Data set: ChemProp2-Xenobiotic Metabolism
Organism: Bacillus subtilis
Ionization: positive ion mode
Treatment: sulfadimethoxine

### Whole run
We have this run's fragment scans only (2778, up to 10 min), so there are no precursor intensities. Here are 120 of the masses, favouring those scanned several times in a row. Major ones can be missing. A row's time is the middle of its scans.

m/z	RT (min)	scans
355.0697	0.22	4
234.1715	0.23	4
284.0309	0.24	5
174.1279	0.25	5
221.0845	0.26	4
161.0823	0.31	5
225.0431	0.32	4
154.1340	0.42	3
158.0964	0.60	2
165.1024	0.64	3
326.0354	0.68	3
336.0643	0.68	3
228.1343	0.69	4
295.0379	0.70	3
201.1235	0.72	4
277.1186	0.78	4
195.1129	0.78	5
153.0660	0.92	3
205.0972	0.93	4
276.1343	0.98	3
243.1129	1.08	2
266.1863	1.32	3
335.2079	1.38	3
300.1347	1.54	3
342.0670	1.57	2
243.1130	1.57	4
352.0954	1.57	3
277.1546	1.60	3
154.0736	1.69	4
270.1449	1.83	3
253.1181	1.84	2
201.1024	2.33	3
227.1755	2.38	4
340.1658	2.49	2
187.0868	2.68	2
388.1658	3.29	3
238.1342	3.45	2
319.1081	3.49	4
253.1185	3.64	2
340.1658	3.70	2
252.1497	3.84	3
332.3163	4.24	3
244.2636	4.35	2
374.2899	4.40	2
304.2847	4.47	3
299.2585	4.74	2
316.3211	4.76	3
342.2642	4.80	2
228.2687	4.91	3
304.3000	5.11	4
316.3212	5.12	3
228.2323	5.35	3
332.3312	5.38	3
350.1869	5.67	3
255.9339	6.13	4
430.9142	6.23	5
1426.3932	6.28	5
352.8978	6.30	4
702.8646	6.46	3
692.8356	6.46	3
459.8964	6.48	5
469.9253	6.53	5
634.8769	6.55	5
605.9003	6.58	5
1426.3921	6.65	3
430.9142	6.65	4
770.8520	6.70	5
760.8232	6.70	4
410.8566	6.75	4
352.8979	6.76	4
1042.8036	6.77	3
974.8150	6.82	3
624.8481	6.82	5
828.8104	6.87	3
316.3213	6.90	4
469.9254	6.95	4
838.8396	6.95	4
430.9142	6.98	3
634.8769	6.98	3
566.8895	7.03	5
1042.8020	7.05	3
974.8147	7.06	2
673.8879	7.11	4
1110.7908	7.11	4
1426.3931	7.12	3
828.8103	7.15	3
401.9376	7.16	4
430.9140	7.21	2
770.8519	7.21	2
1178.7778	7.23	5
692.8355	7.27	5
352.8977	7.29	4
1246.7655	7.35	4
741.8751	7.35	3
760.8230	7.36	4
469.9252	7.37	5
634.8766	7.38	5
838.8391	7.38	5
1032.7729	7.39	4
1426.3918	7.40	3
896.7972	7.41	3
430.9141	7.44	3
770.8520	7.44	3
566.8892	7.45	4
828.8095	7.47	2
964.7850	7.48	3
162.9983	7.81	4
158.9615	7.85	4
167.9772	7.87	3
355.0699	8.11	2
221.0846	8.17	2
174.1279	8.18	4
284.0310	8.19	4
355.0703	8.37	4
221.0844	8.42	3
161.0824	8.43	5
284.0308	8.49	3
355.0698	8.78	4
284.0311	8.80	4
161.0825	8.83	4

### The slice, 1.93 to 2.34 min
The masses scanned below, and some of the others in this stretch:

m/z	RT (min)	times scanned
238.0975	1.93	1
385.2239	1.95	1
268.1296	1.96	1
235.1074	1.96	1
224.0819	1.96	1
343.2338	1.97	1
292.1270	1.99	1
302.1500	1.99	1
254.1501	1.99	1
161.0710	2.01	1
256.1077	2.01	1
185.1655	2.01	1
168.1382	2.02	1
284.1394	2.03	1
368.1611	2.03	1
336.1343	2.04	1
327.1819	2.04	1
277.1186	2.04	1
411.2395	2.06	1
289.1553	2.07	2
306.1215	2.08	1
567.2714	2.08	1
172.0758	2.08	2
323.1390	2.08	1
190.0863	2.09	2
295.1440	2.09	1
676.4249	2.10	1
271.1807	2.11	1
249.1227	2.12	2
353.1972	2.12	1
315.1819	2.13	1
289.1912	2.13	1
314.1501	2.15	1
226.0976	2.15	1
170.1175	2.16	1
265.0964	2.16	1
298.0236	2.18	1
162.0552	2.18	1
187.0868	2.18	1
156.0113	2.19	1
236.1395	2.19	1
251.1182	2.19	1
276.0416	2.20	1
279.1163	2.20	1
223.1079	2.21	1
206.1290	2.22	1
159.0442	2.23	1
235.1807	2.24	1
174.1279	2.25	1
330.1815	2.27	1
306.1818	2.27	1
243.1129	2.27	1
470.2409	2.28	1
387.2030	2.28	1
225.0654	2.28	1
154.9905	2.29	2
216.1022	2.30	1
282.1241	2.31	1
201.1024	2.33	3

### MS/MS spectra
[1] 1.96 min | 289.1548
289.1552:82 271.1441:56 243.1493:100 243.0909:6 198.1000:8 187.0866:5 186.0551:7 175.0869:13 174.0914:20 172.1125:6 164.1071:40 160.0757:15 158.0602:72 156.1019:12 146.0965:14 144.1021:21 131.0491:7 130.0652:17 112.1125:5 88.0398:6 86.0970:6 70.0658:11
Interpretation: Likely formula C16H20N2O3 ([M+H]+, ion C16H21N2O3+). (p = 0.92).
Annotated peaks: 289.1552 precursor; 271.1441 C16H19N2O2+ (H2O lost); 243.1493 C15H19N2O+ (CH2O2 lost); 187.0866 C11H11N2O+ (C5H10O2 lost); 186.0551 C11H8NO2+ (C5H13NO lost); 175.0869 C10H11N2O+ (C6H10O2 lost); 174.0914 C11H12NO+ (C5H9NO2 lost); 172.1125 C12H14N+ (C4H7NO3 lost); 164.1071 C10H14NO+ (C6H7NO2 lost); 160.0757 C10H10NO+ (C6H11NO2 lost); 158.0602 C10H8NO+ (C6H13NO2 lost); 156.1019 C8H14NO2+ (C8H7NO lost); 146.0965 C10H12N+ (C6H9NO3 lost); 144.1021 C7H14NO2+ (C9H7NO lost); 131.0491 C9H7O+ (C7H14N2O2 lost); 130.0652 C9H8N+ (C7H13NO3 lost); 112.1125 C7H14N+ (C9H7NO3 lost); 88.0398 C3H6NO2+; 86.0970 C5H12N+; 70.0658 C4H8N+

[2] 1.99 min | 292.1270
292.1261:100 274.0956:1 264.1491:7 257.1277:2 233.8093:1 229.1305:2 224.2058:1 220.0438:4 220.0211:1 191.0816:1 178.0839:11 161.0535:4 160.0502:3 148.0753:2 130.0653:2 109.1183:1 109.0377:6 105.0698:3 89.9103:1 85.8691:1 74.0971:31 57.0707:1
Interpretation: Ion formula C12H19N3NaO4+; adduct and structure open. (p = 0.93). Class: Carboxylic acids and derivatives. This ion alone may not settle the call.
Annotated peaks: 292.1261 precursor; 178.0839 C8H13NNaO2+ (C4H6N2O2 lost); 161.0535 C3H10N2NaO4+ (C9H9N lost); 160.0502 C8H6N3O+; 148.0753 C9H10NO+ (C3H9N2NaO3 lost); 130.0653 C9H8N+; 109.0377 C3H6N2NaO+ (C9H13NO3 lost); 105.0698 C8H9+ (C4H10N3NaO4 lost); 74.0971 C4H12N+

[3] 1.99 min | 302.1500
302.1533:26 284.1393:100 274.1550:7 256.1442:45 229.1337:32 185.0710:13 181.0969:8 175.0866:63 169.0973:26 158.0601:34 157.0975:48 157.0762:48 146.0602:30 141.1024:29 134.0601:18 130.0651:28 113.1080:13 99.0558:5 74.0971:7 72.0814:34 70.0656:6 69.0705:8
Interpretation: [M+H]+ of C16H19N3O3; a weak lead is CC(C)C1NC(=O)C2CC3(O)c4ccccc4NC3N2C1=O or something close to it. (p = 0.60).
Annotated peaks: 302.1533 precursor; 284.1393 C16H18N3O2+ (H2O lost); 274.1550 C15H20N3O2+ (CO lost); 256.1442 C15H18N3O+ (CH2O2 lost); 229.1337 C14H17N2O+ (C2H3NO2 lost); 185.0710 C11H9N2O+ (C5H11NO2 lost); 181.0969 C9H13N2O2+ (C7H7NO lost); 175.0866 C10H11N2O+ (C6H9NO2 lost); 169.0973 C8H13N2O2+ (C8H7NO lost); 158.0601 C10H8NO+ (C6H12N2O2 lost); 157.0975 C7H13N2O2+ (C9H7NO lost); 157.0762 C10H9N2+ (C6H11NO3 lost); 146.0602 C9H8NO+ (C7H12N2O2 lost); 141.1024 C7H13N2O+ (C9H7NO2 lost); 134.0601 C8H8NO+ (C8H12N2O2 lost); 130.0651 C9H8N+ (C7H12N2O3 lost); 113.1080 C6H13N2+ (C10H7NO3 lost); 99.0558 C4H7N2O+; 74.0971 C4H12N+; 72.0814 C4H10N+; 70.0656 C4H8N+; 69.0705 C5H9+

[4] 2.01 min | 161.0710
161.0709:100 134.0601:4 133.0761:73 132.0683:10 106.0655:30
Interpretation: Likely formula C9H8N2O ([M+H]+, ion C9H9N2O+). (p = 1.00).
Annotated peaks: 161.0709 precursor; 134.0601 C8H8NO+ (HCN lost); 133.0761 C8H9N2+ (CO lost); 132.0683 C8H8N2+•; 106.0655 C7H8N+ (C2HNO lost)
Ranked candidates for C9H8N2O [M+H]+: N-(1H-indol-3-yl)formamide, O=CNc1c[nH]c2ccccc12 20%; 4-(1,3-oxazol-5-yl)aniline, Nc1ccc(-c2cnco2)cc1 4%; not listed 76%

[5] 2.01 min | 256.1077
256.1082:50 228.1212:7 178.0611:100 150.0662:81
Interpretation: Likely formula C14H13N3O2 ([M+H]+, ion C14H14N3O2+). A better scan would help confirm this. (p = 0.87).
Annotated peaks: 256.1082 precursor; 178.0611 C8H8N3O2+ (C6H6 lost); 150.0662 C7H8N3O+ (C7H6O lost)

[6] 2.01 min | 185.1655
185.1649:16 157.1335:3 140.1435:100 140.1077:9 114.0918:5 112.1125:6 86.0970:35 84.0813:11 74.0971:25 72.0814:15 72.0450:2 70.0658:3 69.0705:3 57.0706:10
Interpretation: Ion formula C10H21N2O+; adduct and structure open. (p = 1.00).
Annotated peaks: 185.1649 precursor; 140.1435 C9H18N+ (CH3NO lost); 140.1077 C8H14NO+ (C2H7N lost); 114.0918 C6H12NO+ (C4H9N lost); 112.1125 C7H14N+ (C3H7NO lost); 86.0970 C5H12N+ (C5H9NO lost); 84.0813 C5H10N+ (C5H11NO lost); 74.0971 C4H12N+ (C6H9NO lost); 72.0814 C4H10N+ (C6H11NO lost); 57.0706 C4H9+ (C6H12N2O lost)

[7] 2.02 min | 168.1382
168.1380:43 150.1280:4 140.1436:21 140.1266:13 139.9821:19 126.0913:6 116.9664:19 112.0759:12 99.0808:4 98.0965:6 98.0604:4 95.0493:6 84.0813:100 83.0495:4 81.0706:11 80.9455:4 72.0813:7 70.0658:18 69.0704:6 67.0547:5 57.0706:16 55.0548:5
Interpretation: Ion formula C10H18NO+; adduct and structure open. (p = 1.00).
Annotated peaks: 168.1380 precursor; 150.1280 C10H16N+ (H2O lost); 140.1436 C9H18N+ (CO lost); 126.0913 C7H12NO+ (C3H6 lost); 112.0759 C6H10NO+ (C4H8 lost); 99.0808 C6H11O+ (C4H7N lost); 98.0965 C6H12N+ (C4H6O lost); 98.0604 C5H8NO+ (C5H10 lost); 95.0493 C6H7O+ (C4H11N lost); 84.0813 C5H10N+ (C5H8O lost); 83.0495 C5H7O+ (C5H11N lost); 81.0706 C6H9+ (C4H9NO lost); 72.0813 C4H10N+ (C6H8O lost); 70.0658 C4H8N+ (C6H10O lost); 69.0704 C5H9+ (C5H9NO lost); 67.0547 C5H7+ (C5H11NO lost); 57.0706 C4H9+ (C6H9NO lost); 55.0548 C4H7+ (C6H11NO lost)

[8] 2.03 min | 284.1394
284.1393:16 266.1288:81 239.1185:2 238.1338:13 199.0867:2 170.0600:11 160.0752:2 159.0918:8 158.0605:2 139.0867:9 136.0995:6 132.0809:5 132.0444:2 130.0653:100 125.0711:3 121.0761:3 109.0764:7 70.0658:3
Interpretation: Appears at about the same time as scan 3, and together they fit one molecule, C16H19N3O3, as [M+H]+ there and [M+H-H2O]+ here. The ion is then C16H18N3O2+.
Annotated peaks: 284.1393 precursor; 266.1288 C16H16N3O+ (H2O lost); 238.1338 C15H16N3+ (CH2O2 lost); 170.0600 C11H8NO+ (C5H10N2O lost); 159.0918 C10H11N2+ (C6H7NO2 lost); 139.0867 C7H11N2O+ (C9H7NO lost); 132.0809 C9H10N+ (C7H8N2O2 lost); 130.0653 C9H8N+ (C7H10N2O2 lost); 109.0764 C6H9N2+ (C10H9NO2 lost)

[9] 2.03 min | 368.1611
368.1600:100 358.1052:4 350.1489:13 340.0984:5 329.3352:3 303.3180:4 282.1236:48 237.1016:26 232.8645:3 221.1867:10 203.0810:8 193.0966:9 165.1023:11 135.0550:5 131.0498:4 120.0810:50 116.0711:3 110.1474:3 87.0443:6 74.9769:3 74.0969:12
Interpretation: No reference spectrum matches. No confident formula. Low-mass fragments fit 165.1023 C9H13N2O+, 120.0810 C8H10N+, 116.0711 C5H10NO2+, 87.0443 C4H7O2+, 74.0969 C4H12N+. Often a marker: 120.0810 (phenylalanine immonium); isomers are possible.

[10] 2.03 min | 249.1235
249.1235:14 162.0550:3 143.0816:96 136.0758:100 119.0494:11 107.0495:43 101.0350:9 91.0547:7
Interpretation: Tentatively 5-[(4-hydroxyphenyl)methyl]-3-propylimidazolidine-2,4-dione, CCCN1C(=O)NC(Cc2ccc(O)cc2)C1=O (C13H16N2O3, [M+H]+). (p = 0.68).
Annotated peaks: 249.1235 precursor; 143.0816 C6H11N2O2+ (C7H6O lost); 136.0758 C8H10NO+ (C5H7NO2 lost); 119.0494 C8H7O+ (C5H10N2O2 lost); 107.0495 C7H7O+ (C6H10N2O2 lost); 101.0350 C3H5N2O2+ (C10H12O lost); 91.0547 C7H7+ (C6H10N2O3 lost)
Ranked candidates for C13H16N2O3 [M+H]+: 5-[(4-hydroxyphenyl)methyl]-3-propylimidazolidine-2,4-dione, CCCN1C(=O)NC(Cc2ccc(O)cc2)C1=O 68%; not listed 32%

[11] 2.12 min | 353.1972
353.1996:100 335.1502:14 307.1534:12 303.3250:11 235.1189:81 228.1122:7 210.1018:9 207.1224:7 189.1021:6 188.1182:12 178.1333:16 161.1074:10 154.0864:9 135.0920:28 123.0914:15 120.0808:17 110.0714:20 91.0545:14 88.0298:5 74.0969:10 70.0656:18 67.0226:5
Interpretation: Tentative composition C20H25N4O2+. (p = 0.62).
Annotated peaks: 353.1996 precursor; 235.1189 C11H15N4O2+ (C9H10 lost); 189.1021 C11H13N2O+ (C9H12N2O lost); 188.1182 C11H14N3+ (C9H11NO2 lost); 178.1333 C10H16N3+ (C10H9NO2 lost); 161.1074 C10H13N2+ (C10H12N2O2 lost); 154.0864 C8H12NO2+ (C12H13N3 lost); 135.0920 C8H11N2+; 123.0914 C7H11N2+; 120.0808 C8H10N+; 110.0714 C5H8N3+; 91.0545 C7H7+; 74.0969 C4H12N+; 70.0656 C4H8N+

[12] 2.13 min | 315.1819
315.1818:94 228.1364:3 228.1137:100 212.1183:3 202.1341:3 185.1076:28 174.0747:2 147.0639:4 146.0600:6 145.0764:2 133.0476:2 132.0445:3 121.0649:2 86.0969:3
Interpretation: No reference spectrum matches. Ranked ion formulas (unconfirmed): C17H23N4O2+ 0.64. The first would be C17H22N4O2 as [M+H]+. Assuming C17H23N4O2+: fragments: 228.1137 C13H14N3O+, 185.1076 C12H13N2+, 146.0600 C9H8NO+.

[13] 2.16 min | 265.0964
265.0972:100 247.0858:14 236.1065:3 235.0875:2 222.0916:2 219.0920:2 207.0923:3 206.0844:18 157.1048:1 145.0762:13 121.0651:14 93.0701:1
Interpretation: Tentative composition C16H13N2O2+. (p = 0.66).
Annotated peaks: 265.0972 precursor; 235.0875 C15H11N2O+ (CH2O lost); 222.0916 C15H12NO+ (HNCO lost); 219.0920 C15H11N2+ (CH2O2 lost); 207.0923 C14H11N2+ (C2H2O2 lost); 206.0844 C14H10N2+•; 145.0762 C9H9N2+ (C7H4O2 lost); 121.0651 C8H9O+ (C8H4N2O lost)
Ranked candidates for C16H12N2O2 [M+H]+: Perlolyrine, OCc1ccc(-c2nccc3c2[nH]c2ccccc23)o1 46%; [2-(9H-pyrido[3,4-b]indol-1-yl)furan-3-yl]methanol, OCc1ccoc1-c1nccc2c1[nH]c1ccccc12 6%; not listed 48%

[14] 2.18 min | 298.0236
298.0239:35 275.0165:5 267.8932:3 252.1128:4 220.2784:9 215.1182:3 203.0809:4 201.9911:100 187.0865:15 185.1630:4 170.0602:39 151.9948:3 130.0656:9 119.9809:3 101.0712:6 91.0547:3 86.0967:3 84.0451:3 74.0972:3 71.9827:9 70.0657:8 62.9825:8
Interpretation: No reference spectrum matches. No confident formula. Low-mass fragments fit 70.0657 C4H8N+.

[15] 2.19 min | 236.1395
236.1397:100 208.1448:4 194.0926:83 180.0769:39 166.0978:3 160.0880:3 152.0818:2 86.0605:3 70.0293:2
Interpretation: Tentative composition C12H18N3O2+. (p = 0.77).
Annotated peaks: 236.1397 precursor; 208.1448 C11H18N3O+ (CO lost); 194.0926 C9H12N3O2+ (C3H6 lost); 180.0769 C8H10N3O2+ (C4H8 lost)

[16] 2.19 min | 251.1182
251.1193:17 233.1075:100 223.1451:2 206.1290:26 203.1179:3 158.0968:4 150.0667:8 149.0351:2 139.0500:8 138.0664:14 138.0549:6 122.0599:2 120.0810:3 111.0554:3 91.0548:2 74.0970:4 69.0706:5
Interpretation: [M+H]+ of C16H14N2O, probably Arborine, Cn1c(Cc2ccccc2)nc(=O)c2ccccc21. A better scan would help confirm this. (p = 0.72).
Annotated peaks: 251.1193 precursor; 233.1075 C16H13N2+ (H2O lost); 69.0706 C5H9+ (C11H6N2O lost)
Ranked candidates for C16H14N2O [M+H]+: Arborine, Cn1c(Cc2ccccc2)nc(=O)c2ccccc21 72%; 2-benzyl-6-methyl-3H-quinazolin-4-one, Cc1ccc2nc(Cc3ccccc3)[nH]c(=O)c2c1 5%; 2-benzyl-8-methyl-3H-quinazolin-4-one, Cc1cccc2c(=O)[nH]c(Cc3ccccc3)nc12 5%; not listed 18%

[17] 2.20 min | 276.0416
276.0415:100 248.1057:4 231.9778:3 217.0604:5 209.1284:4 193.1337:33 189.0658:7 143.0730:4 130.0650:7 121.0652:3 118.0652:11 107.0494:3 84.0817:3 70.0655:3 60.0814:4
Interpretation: Ion formula C10H11N3NaO3S+; adduct and structure open. This ion alone may not settle the call.

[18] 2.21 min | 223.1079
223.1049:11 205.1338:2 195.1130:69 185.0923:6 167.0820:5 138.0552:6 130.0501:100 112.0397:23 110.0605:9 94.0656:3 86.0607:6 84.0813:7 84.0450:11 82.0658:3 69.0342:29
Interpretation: Tentative composition C11H15N2O3+. (p = 0.72).
Annotated peaks: 195.1130 C10H15N2O2+ (CO lost); 185.0923 C8H13N2O3+ (C3H2 lost); 167.0820 C8H11N2O2+ (C3H4O lost); 138.0552 C7H8NO2+ (C4H7NO lost); 130.0501 C5H8NO3+ (C6H7N lost); 112.0397 C5H6NO2+ (C6H9NO lost); 110.0605 C6H8NO+ (C5H7NO2 lost); 86.0607 C4H8NO+ (C7H7NO2 lost); 84.0813 C5H10N+ (C6H5NO3 lost); 84.0450 C4H6NO+ (C7H9NO2 lost); 69.0342 C4H5O+ (C7H10N2O2 lost)

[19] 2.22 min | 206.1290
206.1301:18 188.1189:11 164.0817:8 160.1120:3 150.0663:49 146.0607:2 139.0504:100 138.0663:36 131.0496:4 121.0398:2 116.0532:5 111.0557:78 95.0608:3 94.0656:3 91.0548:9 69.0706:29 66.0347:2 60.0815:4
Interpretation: Likely formula C11H15N3O ([M+H]+, ion C11H16N3O+). (p = 0.83).
Annotated peaks: 206.1301 precursor; 188.1189 C11H14N3+ (H2O lost); 164.0817 C8H10N3O+ (C3H6 lost); 150.0663 C7H8N3O+ (C4H8 lost); 138.0663 C6H8N3O+ (C5H8 lost); 111.0557 C5H7N2O+ (C6H9N lost); 91.0548 C7H7+ (C4H9N3O lost); 69.0706 C5H9+ (C6H7N3O lost)
Ranked candidates for C11H15N3O [M+H]+: 5-methyl-N-[(E)-pent-3-enyl]pyrazine-2-carboxamide, CC=CCCNC(=O)c1cnc(C)cn1 24%; N-(1-cyclopropylethyl)-5-methylpyrazine-2-carboxamide, Cc1cnc(C(=O)NC(C)C2CC2)cn1 4%; not listed 72%

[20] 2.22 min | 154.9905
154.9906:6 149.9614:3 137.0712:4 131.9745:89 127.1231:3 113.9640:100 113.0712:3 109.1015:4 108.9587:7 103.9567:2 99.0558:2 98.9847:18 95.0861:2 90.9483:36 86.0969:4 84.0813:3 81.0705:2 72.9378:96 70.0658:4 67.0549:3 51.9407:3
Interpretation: Reads as inorganic or metal-containing ion. (p = 0.80)

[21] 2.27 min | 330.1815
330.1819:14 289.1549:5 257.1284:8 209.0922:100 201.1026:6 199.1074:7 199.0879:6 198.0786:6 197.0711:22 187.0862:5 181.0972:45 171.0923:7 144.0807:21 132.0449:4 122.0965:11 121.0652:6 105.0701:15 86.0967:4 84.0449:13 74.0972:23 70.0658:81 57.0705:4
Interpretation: Tentative composition C18H24N3O3+. This ion alone may not settle the call. (p = 0.79).
Annotated peaks: 330.1819 precursor; 289.1549 C16H21N2O3+ (C2H3N lost); 257.1284 C15H17N2O2+ (C3H7NO lost); 209.0922 C10H13N2O3+ (C8H11N lost); 201.1026 C12H13N2O+ (C6H11NO2 lost); 199.1074 C9H15N2O3+ (C9H9N lost); 199.0879 C12H11N2O+ (C6H13NO2 lost); 197.0711 C12H9N2O+ (C6H15NO2 lost); 187.0862 C11H11N2O+ (C7H13NO2 lost); 181.0972 C9H13N2O2+ (C9H11NO lost); 171.0923 C11H11N2+ (C7H13NO3 lost); 144.0807 C10H10N+ (C8H14N2O3 lost); 132.0449 C8H6NO+ (C10H18N2O2 lost); 122.0965 C8H12N+; 121.0652 C8H9O+; 105.0701 C8H9+; 84.0449 C4H6NO+; 74.0972 C4H12N+; 70.0658 C4H8N+; 57.0705 C4H9+

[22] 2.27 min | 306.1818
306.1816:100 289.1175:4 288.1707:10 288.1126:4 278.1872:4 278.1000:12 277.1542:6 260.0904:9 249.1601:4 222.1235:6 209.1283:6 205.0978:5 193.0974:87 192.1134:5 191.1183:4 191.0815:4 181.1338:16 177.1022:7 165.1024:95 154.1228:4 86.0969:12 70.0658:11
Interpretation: Tentative composition C16H24N3O3+. (p = 0.77).
Annotated peaks: 306.1816 precursor; 288.1707 C16H22N3O2+ (H2O lost); 278.1872 C15H24N3O2+ (CO lost); 249.1601 C14H21N2O2+ (C2H3NO lost); 222.1235 C11H16N3O2+ (C5H8O lost); 209.1283 C11H17N2O2+ (C5H7NO lost); 205.0978 C11H13N2O2+ (C5H11NO lost); 193.0974 C10H13N2O2+ (C6H11NO lost); 192.1134 C10H14N3O+ (C6H10O2 lost); 191.1183 C11H15N2O+ (C5H9NO2 lost); 191.0815 C10H11N2O2+ (C6H13NO lost); 181.1338 C10H17N2O+ (C6H7NO2 lost); 177.1022 C10H13N2O+ (C6H11NO2 lost); 165.1024 C9H13N2O+ (C7H11NO2 lost); 154.1228 C9H16NO+ (C7H8N2O2 lost); 86.0969 C5H12N+; 70.0658 C4H8N+

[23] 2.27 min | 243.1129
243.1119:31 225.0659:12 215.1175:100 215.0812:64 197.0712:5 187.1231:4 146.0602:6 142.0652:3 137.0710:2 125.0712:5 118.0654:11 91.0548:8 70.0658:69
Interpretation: Likely formula C14H14N2O2 ([M+H]+, ion C14H15N2O2+). (p = 0.85).
Annotated peaks: 243.1119 precursor; 215.1175 C13H15N2O+ (CO lost); 215.0812 C12H11N2O2+ (C2H4 lost); 197.0712 C12H9N2O+ (C2H6O lost); 146.0602 C9H8NO+ (C5H7NO lost); 125.0712 C6H9N2O+ (C8H6O lost); 118.0654 C8H8N+ (C6H7NO2 lost); 91.0548 C7H7+ (C7H8N2O2 lost); 70.0658 C4H8N+ (C10H7NO2 lost)
Ranked candidates: O=C1NC(=Cc2ccccc2)C(=O)N2CCCC12 as [M+H]+ 47%; O=C1NC(C(O)c2ccccc2)C(=O)N2CCCC12 as [M+H-H2O]+ 4%; not listed 49%

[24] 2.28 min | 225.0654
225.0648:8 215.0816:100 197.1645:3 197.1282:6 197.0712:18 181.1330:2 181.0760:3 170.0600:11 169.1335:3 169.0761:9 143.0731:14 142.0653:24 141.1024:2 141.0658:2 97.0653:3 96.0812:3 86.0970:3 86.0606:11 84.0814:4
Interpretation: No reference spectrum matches. No confident formula. Neutral losses: CO to 197.0712. Low-mass fragments fit 142.0653 C10H8N+, 86.0606 C4H8NO+.

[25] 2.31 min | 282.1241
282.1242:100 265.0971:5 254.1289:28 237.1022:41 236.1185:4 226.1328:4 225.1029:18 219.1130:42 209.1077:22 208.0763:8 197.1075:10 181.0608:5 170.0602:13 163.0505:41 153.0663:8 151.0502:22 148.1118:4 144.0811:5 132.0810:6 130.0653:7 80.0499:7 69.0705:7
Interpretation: Ion formula C16H16N3O2+; adduct and structure open. (p = 0.99).
Annotated peaks: 282.1242 precursor; 265.0971 C16H13N2O2+ (NH3 lost); 254.1289 C15H16N3O+ (CO lost); 237.1022 C15H13N2O+ (CH3NO lost); 236.1185 C15H14N3+ (CH2O2 lost); 225.1029 C14H13N2O+ (C2H3NO lost); 209.1077 C14H13N2+ (C2H3NO2 lost); 208.0763 C14H10NO+ (C2H6N2O lost); 197.1075 C13H13N2+ (C3H3NO2 lost); 170.0602 C11H8NO+ (C5H8N2O lost); 163.0505 C8H7N2O2+ (C8H9N lost); 153.0663 C7H9N2O2+ (C9H7N lost); 151.0502 C7H7N2O2+ (C9H9N lost); 144.0811 C10H10N+ (C6H6N2O2 lost); 132.0810 C9H10N+ (C7H6N2O2 lost); 130.0653 C9H8N+ (C7H8N2O2 lost); 80.0499 C5H6N+; 69.0705 C5H9+

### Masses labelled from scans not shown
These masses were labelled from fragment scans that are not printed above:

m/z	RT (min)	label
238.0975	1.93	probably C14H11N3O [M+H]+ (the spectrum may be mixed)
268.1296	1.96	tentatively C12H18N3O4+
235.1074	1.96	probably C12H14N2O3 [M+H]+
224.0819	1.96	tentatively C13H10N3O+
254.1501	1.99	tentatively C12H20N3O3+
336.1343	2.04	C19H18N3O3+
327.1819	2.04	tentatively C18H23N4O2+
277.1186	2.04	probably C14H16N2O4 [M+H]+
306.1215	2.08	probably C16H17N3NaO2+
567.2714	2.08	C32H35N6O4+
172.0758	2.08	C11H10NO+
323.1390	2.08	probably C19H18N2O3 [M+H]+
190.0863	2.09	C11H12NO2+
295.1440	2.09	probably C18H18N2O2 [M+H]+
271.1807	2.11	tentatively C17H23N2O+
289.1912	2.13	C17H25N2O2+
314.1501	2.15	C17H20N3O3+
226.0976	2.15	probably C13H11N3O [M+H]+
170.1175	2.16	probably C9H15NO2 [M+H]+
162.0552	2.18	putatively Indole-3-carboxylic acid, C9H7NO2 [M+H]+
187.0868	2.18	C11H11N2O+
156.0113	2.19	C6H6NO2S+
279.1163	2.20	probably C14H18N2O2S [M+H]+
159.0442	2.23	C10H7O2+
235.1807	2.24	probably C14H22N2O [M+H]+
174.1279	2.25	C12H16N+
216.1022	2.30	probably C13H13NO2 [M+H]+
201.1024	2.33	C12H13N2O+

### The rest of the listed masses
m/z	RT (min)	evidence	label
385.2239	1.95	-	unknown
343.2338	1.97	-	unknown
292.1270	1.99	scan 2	probably C12H19N3NaO4+
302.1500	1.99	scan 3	tentatively CC(C)C1NC(=O)C2CC3(O)c4ccccc4NC3N2C1=O or an isomer, C16H19N3O3 [M+H]+
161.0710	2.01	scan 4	probably C9H8N2O [M+H]+
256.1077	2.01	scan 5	probably C14H13N3O2 [M+H]+
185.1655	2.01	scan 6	C10H21N2O+
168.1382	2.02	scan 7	C10H18NO+
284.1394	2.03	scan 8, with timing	probably [M+H-H2O]+ of the molecule that gives 302.1500 (tentatively CC(C)C1NC(=O)C2CC3(O)c4ccccc4NC3N2C1=O or an isomer)
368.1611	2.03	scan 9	unknown
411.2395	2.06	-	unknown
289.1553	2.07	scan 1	probably C16H20N2O3 [M+H]+
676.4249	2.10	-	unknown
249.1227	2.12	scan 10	tentatively 5-[(4-hydroxyphenyl)methyl]-3-propylimidazolidine-2,4-dione, C13H16N2O3 [M+H]+
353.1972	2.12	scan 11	tentatively C20H25N4O2+
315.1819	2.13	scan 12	unknown
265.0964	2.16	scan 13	tentatively C16H13N2O2+
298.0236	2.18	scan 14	unknown
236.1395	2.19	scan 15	tentatively C12H18N3O2+
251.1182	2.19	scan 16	likely Arborine, C16H14N2O [M+H]+
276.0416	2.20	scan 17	probably C10H11N3NaO3S+
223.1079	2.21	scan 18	tentatively C11H15N2O3+
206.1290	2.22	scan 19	probably C11H15N3O [M+H]+
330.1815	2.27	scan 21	tentatively C18H24N3O3+
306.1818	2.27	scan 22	tentatively C16H24N3O3+
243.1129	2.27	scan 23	probably C14H14N2O2 [M+H]+
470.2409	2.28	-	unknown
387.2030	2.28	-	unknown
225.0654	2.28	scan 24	unknown
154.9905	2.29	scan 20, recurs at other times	probably an inorganic or metal-containing ion (perhaps background, or a peak's tail)
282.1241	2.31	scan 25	C16H16N3O2+

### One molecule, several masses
- At 1.99 min, 2 masses probably come from one molecule, tentatively CC(C)C1NC(=O)C2CC3(O)c4ccccc4NC3N2C1=O or an isomer (C16H19N3O3): 302.1500 [M+H]+ and 284.1394 [M+H-H2O]+.